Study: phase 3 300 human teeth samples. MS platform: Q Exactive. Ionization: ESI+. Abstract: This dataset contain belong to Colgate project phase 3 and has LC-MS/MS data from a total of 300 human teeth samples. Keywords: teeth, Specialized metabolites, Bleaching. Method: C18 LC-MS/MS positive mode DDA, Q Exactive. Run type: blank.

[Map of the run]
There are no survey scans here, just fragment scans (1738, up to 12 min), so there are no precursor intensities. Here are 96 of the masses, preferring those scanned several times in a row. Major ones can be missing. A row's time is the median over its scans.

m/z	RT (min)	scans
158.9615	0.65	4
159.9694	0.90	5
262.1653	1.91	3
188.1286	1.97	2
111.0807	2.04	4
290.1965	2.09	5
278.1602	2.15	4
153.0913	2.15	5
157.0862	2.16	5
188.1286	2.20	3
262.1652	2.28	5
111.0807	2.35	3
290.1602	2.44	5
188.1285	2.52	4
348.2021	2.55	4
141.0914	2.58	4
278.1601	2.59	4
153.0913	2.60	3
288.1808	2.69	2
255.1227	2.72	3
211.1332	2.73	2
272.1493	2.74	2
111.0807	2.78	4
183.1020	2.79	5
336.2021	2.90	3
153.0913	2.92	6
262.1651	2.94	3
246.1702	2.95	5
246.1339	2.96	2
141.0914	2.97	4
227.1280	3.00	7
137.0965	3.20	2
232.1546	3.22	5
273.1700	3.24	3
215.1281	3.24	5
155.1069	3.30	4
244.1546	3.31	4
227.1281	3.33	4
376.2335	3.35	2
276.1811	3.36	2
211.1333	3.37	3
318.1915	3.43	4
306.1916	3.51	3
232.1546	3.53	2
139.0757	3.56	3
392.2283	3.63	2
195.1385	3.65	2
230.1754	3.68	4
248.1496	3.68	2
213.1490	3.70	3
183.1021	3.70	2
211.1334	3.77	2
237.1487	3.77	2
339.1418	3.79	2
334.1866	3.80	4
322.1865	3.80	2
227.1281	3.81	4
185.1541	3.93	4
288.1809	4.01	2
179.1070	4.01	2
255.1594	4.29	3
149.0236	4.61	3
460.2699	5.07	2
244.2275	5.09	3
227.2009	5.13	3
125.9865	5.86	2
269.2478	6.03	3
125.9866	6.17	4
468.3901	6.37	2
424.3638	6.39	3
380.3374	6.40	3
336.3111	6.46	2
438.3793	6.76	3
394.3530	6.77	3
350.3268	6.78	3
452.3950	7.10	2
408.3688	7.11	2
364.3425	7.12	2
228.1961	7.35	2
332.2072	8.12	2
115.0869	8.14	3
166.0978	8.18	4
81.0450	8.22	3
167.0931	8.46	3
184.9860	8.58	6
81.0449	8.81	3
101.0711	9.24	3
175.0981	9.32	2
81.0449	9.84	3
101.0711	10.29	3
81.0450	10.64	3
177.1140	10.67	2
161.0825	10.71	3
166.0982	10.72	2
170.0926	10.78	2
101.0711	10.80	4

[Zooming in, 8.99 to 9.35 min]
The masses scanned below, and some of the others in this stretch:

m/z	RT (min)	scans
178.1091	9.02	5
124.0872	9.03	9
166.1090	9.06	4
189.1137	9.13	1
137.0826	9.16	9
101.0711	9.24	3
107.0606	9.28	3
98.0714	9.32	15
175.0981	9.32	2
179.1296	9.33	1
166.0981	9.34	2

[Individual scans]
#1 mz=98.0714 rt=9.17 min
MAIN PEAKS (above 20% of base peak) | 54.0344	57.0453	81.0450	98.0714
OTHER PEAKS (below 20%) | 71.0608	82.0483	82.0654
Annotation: The ion is C4H8N3+.
Fragment ions: 98.0714 = C4H8N3+ precursor; 81.0450 = C4H5N2+; 57.0453 = C2H5N2+; 54.0344 = C3H4N+

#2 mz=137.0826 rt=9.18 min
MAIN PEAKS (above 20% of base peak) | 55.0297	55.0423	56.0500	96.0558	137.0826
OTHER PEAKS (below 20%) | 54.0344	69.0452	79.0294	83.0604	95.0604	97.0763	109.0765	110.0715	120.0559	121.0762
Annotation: The ion is C6H9N4+.
Fragment ions: 137.0826 = C6H9N4+ precursor; 120.0559 = C6H6N3+; 110.0715 = C5H8N3+; 97.0763 = C5H9N2+; 96.0558 = C4H6N3+; 95.0604 = C5H7N2+; 83.0604 = C4H7N2+; 79.0294 = C4H3N2+; 69.0452 = C3H5N2+; 56.0500 = C3H6N+; 55.0297 = C2H3N2+; 54.0344 = C3H4N+

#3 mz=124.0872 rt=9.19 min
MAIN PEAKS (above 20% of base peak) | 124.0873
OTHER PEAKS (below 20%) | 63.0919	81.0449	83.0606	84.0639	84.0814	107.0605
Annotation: The ion is C6H10N3+.
Fragment ions: 124.0873 = C6H10N3+ precursor; 107.0605 = C6H7N2+; 84.0814 = C5H10N+; 83.0606 = C4H7N2+; 81.0449 = C4H5N2+

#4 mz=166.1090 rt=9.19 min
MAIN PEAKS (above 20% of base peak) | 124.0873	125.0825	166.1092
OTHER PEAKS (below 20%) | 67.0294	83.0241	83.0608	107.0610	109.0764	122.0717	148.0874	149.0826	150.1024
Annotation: The ion is C7H12N5+.
Fragment ions: 166.1092 = C7H12N5+ precursor; 149.0826 = C7H9N4+; 125.0825 = C5H9N4+; 124.0873 = C6H10N3+; 122.0717 = C6H8N3+; 83.0608 = C4H7N2+

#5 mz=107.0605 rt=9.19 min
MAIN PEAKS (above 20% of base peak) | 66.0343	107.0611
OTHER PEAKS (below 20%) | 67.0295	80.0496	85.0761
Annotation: The ion is C6H7N2+.
Fragment ions: 107.0611 = C6H7N2+ precursor; 80.0496 = C5H6N+; 67.0295 = C3H3N2+; 66.0343 = C4H4N+

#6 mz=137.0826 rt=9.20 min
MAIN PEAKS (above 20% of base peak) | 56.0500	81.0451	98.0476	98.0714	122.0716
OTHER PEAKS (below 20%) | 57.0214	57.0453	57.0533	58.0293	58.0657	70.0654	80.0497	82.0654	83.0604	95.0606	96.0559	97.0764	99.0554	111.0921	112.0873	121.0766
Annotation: The ion is C6H9N4+.
Fragment ions: 98.0714 = C4H8N3+; 97.0764 = C5H9N2+; 96.0559 = C4H6N3+; 95.0606 = C5H7N2+; 82.0654 = C5H8N+; 81.0451 = C4H5N2+; 80.0497 = C5H6N+; 57.0453 = C2H5N2+; 56.0500 = C3H6N+

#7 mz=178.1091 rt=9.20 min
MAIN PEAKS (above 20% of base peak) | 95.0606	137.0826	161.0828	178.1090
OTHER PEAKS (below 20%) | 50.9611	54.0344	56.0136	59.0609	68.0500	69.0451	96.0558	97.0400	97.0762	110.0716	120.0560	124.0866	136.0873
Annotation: The ion is C8H12N5+.
Fragment ions: 178.1090 = C8H12N5+ precursor; 161.0828 = C8H9N4+; 137.0826 = C6H9N4+; 136.0873 = C7H10N3+; 124.0866 = C6H10N3+; 120.0560 = C6H6N3+; 110.0716 = C5H8N3+; 97.0762 = C5H9N2+; 96.0558 = C4H6N3+; 95.0606 = C5H7N2+; 69.0451 = C3H5N2+; 68.0500 = C4H6N+; 59.0609 = C2H7N2+

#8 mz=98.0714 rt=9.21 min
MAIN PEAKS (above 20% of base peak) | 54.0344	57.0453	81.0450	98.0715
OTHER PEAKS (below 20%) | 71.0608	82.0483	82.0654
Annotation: The ion is C4H8N3+.
Fragment ions: 98.0715 = C4H8N3+ precursor; 81.0450 = C4H5N2+; 57.0453 = C2H5N2+; 54.0344 = C3H4N+

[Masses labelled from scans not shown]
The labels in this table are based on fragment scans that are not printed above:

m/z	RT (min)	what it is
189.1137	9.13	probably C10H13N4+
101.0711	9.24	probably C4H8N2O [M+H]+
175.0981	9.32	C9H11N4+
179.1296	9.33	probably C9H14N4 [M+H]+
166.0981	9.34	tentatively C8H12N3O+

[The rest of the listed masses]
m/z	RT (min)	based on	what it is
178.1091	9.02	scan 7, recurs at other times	C8H12N5+ (perhaps background, or a peak's tail)
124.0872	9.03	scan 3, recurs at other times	C6H10N3+ (perhaps background, or a peak's tail)
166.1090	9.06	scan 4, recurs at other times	C7H12N5+ (perhaps background, or a peak's tail)
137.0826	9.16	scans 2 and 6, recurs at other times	C6H9N4+ (perhaps background, or a peak's tail)
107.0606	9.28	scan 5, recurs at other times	C6H7N2+ (perhaps background, or a peak's tail)
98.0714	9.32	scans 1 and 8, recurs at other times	C4H8N3+ (perhaps background, or a peak's tail)